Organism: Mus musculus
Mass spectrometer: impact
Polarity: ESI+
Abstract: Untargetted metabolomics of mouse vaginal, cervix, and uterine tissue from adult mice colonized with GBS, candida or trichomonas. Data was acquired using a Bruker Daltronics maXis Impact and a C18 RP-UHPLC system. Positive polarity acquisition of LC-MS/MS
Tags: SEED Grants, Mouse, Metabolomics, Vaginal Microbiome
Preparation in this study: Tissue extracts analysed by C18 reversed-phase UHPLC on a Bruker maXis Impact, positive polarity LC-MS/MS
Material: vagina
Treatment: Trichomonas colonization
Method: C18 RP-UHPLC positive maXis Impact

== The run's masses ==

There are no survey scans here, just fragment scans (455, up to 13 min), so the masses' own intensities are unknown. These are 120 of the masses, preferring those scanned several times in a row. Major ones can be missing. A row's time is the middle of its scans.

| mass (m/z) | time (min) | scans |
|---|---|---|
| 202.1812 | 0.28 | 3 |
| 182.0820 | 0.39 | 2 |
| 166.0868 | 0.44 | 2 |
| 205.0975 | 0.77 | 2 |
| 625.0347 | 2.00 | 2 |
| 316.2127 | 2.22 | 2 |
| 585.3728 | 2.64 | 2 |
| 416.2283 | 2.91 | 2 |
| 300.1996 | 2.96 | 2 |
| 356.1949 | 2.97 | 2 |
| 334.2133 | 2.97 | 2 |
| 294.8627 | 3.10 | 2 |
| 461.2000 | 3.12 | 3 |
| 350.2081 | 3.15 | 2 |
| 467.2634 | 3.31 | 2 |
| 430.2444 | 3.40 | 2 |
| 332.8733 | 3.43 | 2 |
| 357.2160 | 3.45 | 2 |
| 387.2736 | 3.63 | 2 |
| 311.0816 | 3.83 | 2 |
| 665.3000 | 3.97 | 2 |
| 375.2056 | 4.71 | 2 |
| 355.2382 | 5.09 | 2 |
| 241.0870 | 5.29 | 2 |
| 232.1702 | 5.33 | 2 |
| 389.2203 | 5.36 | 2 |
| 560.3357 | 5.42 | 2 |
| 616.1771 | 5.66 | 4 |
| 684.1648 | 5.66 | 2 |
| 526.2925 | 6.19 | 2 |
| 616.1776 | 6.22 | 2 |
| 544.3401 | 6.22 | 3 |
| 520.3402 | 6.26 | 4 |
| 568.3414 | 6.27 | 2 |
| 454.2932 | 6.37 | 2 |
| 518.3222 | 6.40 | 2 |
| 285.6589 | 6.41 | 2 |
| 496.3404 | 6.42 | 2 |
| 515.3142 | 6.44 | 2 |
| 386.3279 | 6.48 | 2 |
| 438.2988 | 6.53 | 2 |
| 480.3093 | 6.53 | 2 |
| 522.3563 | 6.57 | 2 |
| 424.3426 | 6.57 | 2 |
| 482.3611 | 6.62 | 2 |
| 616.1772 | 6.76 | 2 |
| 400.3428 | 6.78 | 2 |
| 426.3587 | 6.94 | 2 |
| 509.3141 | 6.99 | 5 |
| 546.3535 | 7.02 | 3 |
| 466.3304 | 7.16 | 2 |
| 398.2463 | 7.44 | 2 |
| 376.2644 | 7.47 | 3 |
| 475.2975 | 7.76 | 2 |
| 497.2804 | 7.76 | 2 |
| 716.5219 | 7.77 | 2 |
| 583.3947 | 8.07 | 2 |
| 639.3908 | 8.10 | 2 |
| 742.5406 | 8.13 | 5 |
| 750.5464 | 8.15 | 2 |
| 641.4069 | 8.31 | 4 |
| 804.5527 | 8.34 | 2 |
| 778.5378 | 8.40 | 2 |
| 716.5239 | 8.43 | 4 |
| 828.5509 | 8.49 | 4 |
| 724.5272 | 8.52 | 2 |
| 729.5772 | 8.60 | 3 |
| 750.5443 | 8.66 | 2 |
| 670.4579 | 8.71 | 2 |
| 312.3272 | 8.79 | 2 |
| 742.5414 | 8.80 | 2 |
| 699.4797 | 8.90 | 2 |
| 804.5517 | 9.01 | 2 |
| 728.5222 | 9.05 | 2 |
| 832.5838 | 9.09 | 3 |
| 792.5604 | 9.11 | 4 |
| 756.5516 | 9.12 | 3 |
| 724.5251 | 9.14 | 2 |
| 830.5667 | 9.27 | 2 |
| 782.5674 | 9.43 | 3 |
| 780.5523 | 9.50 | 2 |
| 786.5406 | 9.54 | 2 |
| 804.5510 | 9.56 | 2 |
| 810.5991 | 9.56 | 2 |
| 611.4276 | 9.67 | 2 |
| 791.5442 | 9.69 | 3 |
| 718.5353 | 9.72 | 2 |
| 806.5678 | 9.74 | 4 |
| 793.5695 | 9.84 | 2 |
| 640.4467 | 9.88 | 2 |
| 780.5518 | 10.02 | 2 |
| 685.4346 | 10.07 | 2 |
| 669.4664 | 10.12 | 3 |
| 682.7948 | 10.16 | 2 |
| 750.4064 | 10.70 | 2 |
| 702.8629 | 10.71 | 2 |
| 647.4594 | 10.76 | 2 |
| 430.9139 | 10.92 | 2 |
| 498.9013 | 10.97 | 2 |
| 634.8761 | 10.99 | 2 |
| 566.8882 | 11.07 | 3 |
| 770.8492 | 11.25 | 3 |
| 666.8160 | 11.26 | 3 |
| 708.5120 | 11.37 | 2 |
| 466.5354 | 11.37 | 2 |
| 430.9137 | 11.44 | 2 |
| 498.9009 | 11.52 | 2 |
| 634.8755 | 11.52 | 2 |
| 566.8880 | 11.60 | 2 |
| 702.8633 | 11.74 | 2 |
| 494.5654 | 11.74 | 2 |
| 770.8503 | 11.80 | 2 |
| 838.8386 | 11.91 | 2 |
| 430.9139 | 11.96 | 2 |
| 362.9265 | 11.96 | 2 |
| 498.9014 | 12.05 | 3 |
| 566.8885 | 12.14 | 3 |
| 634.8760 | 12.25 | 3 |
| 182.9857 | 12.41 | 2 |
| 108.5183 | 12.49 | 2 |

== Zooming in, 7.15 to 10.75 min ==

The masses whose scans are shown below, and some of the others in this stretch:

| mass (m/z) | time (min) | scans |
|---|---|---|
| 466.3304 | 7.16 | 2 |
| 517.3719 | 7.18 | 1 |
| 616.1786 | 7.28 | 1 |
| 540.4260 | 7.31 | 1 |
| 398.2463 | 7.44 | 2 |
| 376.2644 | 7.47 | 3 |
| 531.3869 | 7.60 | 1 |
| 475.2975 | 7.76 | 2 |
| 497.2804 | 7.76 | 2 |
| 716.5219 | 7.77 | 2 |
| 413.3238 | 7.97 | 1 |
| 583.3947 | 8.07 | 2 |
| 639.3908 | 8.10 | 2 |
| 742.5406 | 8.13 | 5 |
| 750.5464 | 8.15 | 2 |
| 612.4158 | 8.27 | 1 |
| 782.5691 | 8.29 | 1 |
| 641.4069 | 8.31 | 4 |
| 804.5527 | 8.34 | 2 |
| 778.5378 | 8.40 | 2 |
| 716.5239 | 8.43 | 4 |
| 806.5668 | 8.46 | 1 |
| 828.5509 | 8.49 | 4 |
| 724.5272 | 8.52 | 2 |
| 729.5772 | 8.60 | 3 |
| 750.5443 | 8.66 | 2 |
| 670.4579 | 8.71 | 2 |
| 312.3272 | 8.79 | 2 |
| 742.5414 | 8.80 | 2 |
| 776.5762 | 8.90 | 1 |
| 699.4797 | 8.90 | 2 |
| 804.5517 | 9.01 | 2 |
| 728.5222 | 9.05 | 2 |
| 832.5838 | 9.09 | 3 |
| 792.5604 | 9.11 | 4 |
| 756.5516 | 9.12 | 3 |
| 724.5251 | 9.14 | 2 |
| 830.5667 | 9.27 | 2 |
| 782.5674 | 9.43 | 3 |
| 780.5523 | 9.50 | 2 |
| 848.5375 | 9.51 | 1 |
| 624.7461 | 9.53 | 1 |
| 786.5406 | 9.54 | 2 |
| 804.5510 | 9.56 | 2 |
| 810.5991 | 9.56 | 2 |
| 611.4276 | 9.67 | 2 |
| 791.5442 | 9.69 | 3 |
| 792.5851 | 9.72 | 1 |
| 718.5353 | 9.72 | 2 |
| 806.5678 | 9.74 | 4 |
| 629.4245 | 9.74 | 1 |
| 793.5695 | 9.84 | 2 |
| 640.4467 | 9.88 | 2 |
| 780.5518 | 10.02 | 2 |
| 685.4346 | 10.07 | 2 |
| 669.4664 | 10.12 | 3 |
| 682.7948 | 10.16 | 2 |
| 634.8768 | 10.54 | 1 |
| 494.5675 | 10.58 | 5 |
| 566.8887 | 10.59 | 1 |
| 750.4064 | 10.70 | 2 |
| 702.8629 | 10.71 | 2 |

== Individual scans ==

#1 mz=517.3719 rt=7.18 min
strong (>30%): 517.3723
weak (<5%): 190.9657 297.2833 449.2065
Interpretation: Ion formula probably C26H54NaO8+. This ion alone may not settle the call.

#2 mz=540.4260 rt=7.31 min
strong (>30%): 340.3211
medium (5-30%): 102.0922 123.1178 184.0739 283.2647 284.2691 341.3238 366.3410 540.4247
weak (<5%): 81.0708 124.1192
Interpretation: Likely formula C31H57NO6 ([M+H]+, ion C31H58NO6+). Confidence 0.81. Likely class: Fatty Acyls.
Structure candidates for C31H57NO6 [M+H]+, most likely first:
  CCCCCCCCCCCCCCCC(=O)OCCN1C(C)(C)CC(OC(=O)CCC(=O)O)CC1(C)C (in silico): 23%
  something else: 77%
Peaks:
  540.4247: precursor
  340.3211: C21H42NO2+
  283.2647: C18H35O2+
  123.1178: C9H15+
  102.0922: C5H12NO+

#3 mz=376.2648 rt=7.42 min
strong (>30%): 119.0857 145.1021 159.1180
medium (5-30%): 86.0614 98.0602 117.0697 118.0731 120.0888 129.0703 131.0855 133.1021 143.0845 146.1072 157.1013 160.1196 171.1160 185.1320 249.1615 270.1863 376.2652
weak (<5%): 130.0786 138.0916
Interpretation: Likely formula C26H33NO ([M+H]+, ion C26H34NO+). Confidence 0.88.
Peaks:
  376.2652: precursor
  270.1863: C18H24NO+
  185.1320: C14H17+
  159.1180: C12H15+
  157.1013: C12H13+
  145.1021: C11H13+
  138.0916: C8H12NO+
  133.1021: C10H13+
  131.0855: C10H11+
  129.0703: C10H9+
  119.0857: C9H11+
  117.0697: C9H9+
  98.0602: C5H8NO+
  86.0614: C4H8NO+

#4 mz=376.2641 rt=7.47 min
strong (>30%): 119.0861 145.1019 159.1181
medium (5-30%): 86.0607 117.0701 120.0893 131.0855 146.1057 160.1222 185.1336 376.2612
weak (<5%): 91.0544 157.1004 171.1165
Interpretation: Ion formula probably C26H34NO+. Confidence 0.58.
Peaks:
  376.2612: precursor
  185.1336: C14H17+
  159.1181: C12H15+
  145.1019: C11H13+
  131.0855: C10H11+
  119.0861: C9H11+
  117.0701: C9H9+
  86.0607: C4H8NO+

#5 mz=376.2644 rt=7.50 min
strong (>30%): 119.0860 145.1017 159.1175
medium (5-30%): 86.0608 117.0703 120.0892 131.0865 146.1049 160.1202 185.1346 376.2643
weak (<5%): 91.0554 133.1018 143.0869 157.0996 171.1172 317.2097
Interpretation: Likely formula C26H33NO ([M+H]+, ion C26H34NO+). Confidence 0.88.
Peaks:
  376.2643: precursor
  159.1175: C12H15+
  145.1017: C11H13+
  131.0865: C10H11+
  119.0860: C9H11+
  117.0703: C9H9+
  86.0608: C4H8NO+

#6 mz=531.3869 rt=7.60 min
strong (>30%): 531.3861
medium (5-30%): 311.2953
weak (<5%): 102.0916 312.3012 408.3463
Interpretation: Ion formula probably C27H56NaO8+. Confidence 0.73. Likely class: Organooxygen compounds. This ion alone may not settle the call.
Peaks:
  531.3861: precursor
  311.2953: C20H39O2+

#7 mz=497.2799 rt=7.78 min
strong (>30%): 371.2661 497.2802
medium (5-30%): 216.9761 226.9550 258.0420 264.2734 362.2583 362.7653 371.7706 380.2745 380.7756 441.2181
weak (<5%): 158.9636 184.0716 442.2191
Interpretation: Tentatively Cc1c(C)c(S(=O)(=O)NC(N)=NCCCC(N)C(=O)OC(C)(C)C)c(C)c2c1OC(C)(C)CC2 (C24H40N4O5S, [M+H]+). A better scan would help confirm this. Confidence 0.53.
Structure candidates for C24H40N4O5S [M+H]+, most likely first:
  Cc1c(C)c(S(=O)(=O)NC(N)=NCCCC(N)C(=O)OC(C)(C)C)c(C)c2c1OC(C)(C)CC2: 53%
  something else: 47%
Peaks:
  497.2802: precursor
  441.2181: C20H33N4O5S+
  380.2745: C21H38N3OS+
  371.2661: C18H35N4O4+
  362.2583: C21H34N2O3+•
  258.0420: C13H8NO5+
  184.0716: C7H10N3O3+
  158.9636: C4HNO4S+•

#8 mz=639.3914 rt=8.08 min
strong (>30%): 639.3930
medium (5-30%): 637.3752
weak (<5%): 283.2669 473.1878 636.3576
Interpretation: Ion formula probably C36H56NaO8+. A better scan would help confirm this.

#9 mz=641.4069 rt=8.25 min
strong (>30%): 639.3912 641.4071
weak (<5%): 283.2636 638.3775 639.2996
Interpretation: Ion formula probably C36H58NaO8+. A better scan would help confirm this.

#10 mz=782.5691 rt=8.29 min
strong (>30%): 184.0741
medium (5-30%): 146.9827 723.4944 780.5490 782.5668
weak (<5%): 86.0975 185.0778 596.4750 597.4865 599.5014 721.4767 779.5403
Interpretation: Ion formula probably C44H81NO8P+. Confidence 0.70. Likely class: Glycerophospholipids.
Peaks:
  782.5668: precursor
  723.4944: C41H72O8P+
  184.0741: C5H15NO4P+

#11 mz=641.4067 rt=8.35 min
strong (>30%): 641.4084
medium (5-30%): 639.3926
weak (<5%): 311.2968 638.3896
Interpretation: Ion formula probably C36H58NaO8+. A better scan would help confirm this.

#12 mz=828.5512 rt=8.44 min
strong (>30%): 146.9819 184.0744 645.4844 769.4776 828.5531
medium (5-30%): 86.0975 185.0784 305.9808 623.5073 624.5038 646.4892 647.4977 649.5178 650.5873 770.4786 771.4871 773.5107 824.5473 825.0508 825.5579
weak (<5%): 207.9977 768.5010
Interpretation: Ion formula probably C46H80NNaO8P+. Confidence 0.89. Likely class: Glycerophospholipids.
Peaks:
  828.5531: precursor
  769.4776: C43H71NaO8P+
  624.5038: C40H66NO4+
  207.9977: C3H8NNaO6P+
  146.9819: C2H5NaO4P+
  86.0975: C5H12N+

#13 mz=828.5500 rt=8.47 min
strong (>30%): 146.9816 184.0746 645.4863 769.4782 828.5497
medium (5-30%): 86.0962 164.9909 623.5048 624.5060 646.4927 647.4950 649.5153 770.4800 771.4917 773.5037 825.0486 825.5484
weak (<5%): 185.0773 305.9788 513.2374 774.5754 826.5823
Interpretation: Ion formula probably C46H80NNaO8P+. Confidence 0.89. Likely class: Glycerophospholipids.
Peaks:
  828.5497: precursor
  771.4917: C43H73NaO8P+
  770.4800: C42H70NNaO8P+
  769.4782: C43H71NaO8P+
  513.2374: C27H39NaO6P+
  305.9788: C10H6NNaO7P+
  146.9816: C2H5NaO4P+
  86.0962: C5H12N+

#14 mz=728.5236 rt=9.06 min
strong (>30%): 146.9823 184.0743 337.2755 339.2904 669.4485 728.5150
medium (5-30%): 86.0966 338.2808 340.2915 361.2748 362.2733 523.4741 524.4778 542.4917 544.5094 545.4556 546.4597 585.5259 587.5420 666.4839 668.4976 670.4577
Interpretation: Neutral losses: C3H9N to 669.4485. By mass alone: 86.0966 C5H12N+.

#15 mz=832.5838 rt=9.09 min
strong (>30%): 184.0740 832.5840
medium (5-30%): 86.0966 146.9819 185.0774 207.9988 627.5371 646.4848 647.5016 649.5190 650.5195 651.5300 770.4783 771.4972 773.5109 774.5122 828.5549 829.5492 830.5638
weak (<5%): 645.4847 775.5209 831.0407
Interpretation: Ion formula probably C46H84NNaO8P+. Confidence 0.61. Likely class: Glycerophospholipids.
Peaks:
  832.5840: precursor
  774.5122: C42H74NNaO8P+
  773.5109: C43H75NaO8P+
  207.9988: C3H8NNaO6P+
  146.9819: C2H5NaO4P+
  86.0966: C5H12N+

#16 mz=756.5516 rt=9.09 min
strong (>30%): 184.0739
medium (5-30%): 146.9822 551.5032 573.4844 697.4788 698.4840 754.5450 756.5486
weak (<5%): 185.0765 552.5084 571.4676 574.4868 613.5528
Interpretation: Likely formula C42H78NO8P ([M+H]+, ion C42H79NO8P+). Confidence 0.87. Likely class: Glycerophospholipids.
Peaks:
  756.5486: precursor
  697.4788: C39H70O8P+
  551.5032: C35H67O4+
  184.0739: C5H15NO4P+

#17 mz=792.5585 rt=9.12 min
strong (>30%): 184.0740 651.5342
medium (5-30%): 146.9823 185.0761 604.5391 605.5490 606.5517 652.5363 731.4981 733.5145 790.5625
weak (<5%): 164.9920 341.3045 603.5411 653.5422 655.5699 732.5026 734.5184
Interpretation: Ion formula C45H79NO8P+; adduct and structure open. Confidence 0.91. Likely class: Glycerophospholipids. A better scan would help confirm this.
Peaks:
  733.5145: C43H74O7P+
  184.0740: C5H15NO4P+

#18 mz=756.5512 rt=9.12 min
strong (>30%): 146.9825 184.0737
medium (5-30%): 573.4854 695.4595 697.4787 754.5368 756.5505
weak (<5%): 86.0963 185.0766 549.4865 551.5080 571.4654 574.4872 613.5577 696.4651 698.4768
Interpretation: Likely formula C42H78NO8P ([M+H]+, ion C42H79NO8P+). Confidence 0.87. Likely class: Glycerophospholipids.
Peaks:
  756.5505: precursor
  698.4768: C38H69NO8P+
  697.4787: C39H70O8P+
  613.5577: C41H73O3+
  551.5080: C35H67O4+
  549.4865: C35H65O4+
  184.0737: C5H15NO4P+
  86.0963: C5H12N+

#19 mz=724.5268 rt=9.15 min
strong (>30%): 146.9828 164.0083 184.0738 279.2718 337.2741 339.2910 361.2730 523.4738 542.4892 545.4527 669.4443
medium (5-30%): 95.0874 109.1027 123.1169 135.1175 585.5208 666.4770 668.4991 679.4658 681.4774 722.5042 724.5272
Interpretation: Ion formula probably C39H76NNaO7P+. Confidence 0.66.
Peaks:
  724.5272: precursor
  679.4658: C37H69NaO7P+
  668.4991: C36H72NNaO6P+
  585.5208: C37H70NaO3+
  545.4527: C33H62NaO4+
  339.2910: C21H39O3+
  164.0083: C2H8NNaO4P+
  146.9828: C2H5NaO4P+
  135.1175: C10H15+
  123.1169: C9H15+
  109.1027: C8H13+

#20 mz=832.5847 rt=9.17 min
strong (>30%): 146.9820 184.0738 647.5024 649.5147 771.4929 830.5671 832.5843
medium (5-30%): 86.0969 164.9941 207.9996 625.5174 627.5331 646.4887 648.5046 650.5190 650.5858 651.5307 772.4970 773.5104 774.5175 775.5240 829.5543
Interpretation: Likely formula C48H82NO8P ([M+H]+, ion C48H83NO8P+). A better scan would help confirm this. Confidence 0.85.
Peaks:
  832.5843: precursor
  774.5175: C45H75O8P+•
  773.5104: C45H74O8P+
  184.0738: C5H15NO4P+
  86.0969: C5H12N+

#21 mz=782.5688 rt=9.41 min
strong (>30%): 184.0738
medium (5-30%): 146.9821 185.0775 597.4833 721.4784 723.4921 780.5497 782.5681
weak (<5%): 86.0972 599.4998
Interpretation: Ion formula probably C44H81NO8P+. Confidence 0.70. Likely class: Glycerophospholipids.
Peaks:
  782.5681: precursor
  184.0738: C5H15NO4P+

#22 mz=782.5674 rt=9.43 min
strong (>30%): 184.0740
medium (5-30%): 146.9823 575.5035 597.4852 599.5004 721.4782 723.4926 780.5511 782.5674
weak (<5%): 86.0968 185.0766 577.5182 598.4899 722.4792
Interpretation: Ion formula probably C44H81NO8P+. Confidence 0.70. Likely class: Glycerophospholipids.
Peaks:
  782.5674: precursor
  597.4852: C32H70O7P+
  575.5035: C37H67O4+
  184.0740: C5H15NO4P+
  86.0968: C5H12N+

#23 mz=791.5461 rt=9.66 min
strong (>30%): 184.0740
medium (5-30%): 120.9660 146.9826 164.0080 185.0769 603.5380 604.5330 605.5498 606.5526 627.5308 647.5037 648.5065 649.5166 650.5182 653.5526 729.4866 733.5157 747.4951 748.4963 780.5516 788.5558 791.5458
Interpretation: Likely formula C45H76NO8P ([M+H]+, ion C45H77NO8P+). What was isolated is the M+1 isotope of that ion. Confidence 0.72.

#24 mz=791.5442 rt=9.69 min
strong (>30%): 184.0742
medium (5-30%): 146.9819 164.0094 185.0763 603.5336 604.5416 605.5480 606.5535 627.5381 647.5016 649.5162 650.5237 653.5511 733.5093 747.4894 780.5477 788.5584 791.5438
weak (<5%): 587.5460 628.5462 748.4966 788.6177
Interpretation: Ion formula probably C45H77NO8P+. What was isolated is the M+1 isotope of that ion. Confidence 0.75.

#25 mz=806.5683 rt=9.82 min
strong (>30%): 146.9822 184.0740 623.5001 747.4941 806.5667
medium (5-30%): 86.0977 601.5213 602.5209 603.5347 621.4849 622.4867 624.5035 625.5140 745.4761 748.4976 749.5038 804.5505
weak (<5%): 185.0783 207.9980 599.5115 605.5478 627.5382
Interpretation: Ion formula probably C44H82NNaO8P+. Confidence 0.74. Likely class: Glycerophospholipids.
Peaks:
  806.5667: precursor
  749.5038: C40H73NNaO8P+•
  747.4941: C41H73NaO8P+
  207.9980: C3H8NNaO6P+
  146.9822: C2H5NaO4P+
  86.0977: C5H12N+

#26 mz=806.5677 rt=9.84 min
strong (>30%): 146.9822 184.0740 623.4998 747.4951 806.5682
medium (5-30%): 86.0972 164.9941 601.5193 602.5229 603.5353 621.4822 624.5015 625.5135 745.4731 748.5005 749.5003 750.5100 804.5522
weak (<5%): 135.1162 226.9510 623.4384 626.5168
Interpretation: Ion formula probably C44H82NNaO8P+. Confidence 0.74. Likely class: Glycerophospholipids.
Peaks:
  806.5682: precursor
  750.5100: C40H74NNaO8P+
  747.4951: C41H73NaO8P+
  164.9941: C2H7NaO5P+
  146.9822: C2H5NaO4P+
  86.0972: C5H12N+

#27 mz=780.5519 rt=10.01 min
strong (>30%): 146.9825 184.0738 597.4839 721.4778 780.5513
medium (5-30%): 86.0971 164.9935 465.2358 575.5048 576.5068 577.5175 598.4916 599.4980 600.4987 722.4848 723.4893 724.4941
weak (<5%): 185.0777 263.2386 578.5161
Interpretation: A weak lead: PC 34:2, C42H80NO8P, [M+Na]+. Confidence 0.52.
Peaks:
  780.5513: precursor
  722.4848: C39H72NaO8P+•
  721.4778: C39H71NaO8P+
  164.9935: C2H7NaO5P+
  146.9825: C2H5NaO4P+
  86.0971: C5H12N+

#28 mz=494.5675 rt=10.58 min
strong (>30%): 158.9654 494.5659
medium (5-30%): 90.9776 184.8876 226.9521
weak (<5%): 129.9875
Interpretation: Reads as inorganic or metal-containing ion. A better scan would help confirm this. Confidence 0.78.

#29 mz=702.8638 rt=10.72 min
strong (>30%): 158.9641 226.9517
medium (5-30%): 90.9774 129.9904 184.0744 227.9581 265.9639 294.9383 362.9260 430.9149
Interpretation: Reads as salt cluster ion. A better scan would help confirm this. Confidence 0.70.

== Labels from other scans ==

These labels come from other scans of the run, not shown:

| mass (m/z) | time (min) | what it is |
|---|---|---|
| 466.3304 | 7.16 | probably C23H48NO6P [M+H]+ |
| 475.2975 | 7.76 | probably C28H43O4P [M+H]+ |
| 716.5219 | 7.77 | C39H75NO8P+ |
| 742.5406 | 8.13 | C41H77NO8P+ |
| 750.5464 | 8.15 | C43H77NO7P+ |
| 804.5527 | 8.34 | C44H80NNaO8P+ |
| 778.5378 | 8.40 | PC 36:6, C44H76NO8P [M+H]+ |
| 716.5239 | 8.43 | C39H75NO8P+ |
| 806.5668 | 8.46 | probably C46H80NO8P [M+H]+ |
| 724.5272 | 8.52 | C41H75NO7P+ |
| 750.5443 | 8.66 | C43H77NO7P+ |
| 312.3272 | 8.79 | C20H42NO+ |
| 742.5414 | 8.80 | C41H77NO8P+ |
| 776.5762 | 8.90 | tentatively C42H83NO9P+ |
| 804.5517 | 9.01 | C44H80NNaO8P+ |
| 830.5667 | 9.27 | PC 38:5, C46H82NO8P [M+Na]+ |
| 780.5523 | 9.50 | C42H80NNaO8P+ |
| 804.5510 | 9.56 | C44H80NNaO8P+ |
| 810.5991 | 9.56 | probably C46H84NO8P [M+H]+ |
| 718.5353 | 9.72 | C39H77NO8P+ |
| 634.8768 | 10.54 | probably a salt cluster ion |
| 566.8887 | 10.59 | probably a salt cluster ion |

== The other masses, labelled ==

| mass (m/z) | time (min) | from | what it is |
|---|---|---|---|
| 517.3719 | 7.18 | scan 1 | tentatively C26H54NaO8+ |
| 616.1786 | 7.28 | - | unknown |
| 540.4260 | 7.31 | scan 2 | probably C31H57NO6 [M+H]+ |
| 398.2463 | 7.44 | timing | probably [M+Na]+ of the molecule that gives 376.2644 (C26H33NO) |
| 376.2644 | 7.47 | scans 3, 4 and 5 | probably C26H33NO [M+H]+ |
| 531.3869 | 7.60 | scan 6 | tentatively C27H56NaO8+ |
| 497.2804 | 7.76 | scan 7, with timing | tentatively Cc1c(C)c(S(=O)(=O)NC(N)=NCCCC(N)C(=O)OC(C)(C)C)c(C)c2c1OC(C)(C)CC2, C24H40N4O5S [M+H]+, though it may just be [M+Na]+ of the molecule that gives 475.2975 (C28H43O4P) |
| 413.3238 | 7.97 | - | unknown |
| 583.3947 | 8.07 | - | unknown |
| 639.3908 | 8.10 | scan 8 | tentatively C36H56NaO8+ |
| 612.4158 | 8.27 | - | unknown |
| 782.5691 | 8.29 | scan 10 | tentatively C44H81NO8P+ |
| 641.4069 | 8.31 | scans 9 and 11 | tentatively C36H58NaO8+ |
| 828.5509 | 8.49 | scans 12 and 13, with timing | probably [M+Na]+ of the molecule that gives 806.5668 (C46H80NO8P) |
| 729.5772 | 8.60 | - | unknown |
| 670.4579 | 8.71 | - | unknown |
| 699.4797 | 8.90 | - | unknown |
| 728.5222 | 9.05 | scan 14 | unknown |
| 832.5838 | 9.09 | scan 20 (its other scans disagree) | probably C48H82NO8P [M+H]+ |
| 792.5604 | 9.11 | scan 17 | probably C45H79NO8P+ |
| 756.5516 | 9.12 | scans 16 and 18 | probably C42H78NO8P [M+H]+ |
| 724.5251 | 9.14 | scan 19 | tentatively C39H76NNaO7P+ |
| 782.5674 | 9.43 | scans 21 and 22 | tentatively C44H81NO8P+ |
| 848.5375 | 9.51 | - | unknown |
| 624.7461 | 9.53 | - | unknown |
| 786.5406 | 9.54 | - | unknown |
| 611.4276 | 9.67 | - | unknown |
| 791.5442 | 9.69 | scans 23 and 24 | perhaps an isotope peak of C45H77NO8P+ |
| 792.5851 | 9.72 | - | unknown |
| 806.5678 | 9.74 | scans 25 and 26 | tentatively C44H82NNaO8P+ |
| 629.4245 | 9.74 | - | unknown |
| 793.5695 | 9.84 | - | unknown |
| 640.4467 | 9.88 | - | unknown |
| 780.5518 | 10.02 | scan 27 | tentatively PC 34:2, C42H80NO8P [M+Na]+ |
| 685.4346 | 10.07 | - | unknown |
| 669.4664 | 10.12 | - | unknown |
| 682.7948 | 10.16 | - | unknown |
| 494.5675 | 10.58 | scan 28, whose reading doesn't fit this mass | unknown |
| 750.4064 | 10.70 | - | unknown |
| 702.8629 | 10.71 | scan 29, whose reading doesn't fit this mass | unknown |

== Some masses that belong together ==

- At 7.47 min, 2 masses probably come from one molecule, C26H33NO: 376.2644 [M+H]+ and 398.2463 [M+Na]+.
- At 8.46 min, 2 masses probably come from one molecule, C46H80NO8P: 806.5668 [M+H]+ and 828.5509 [M+Na]+.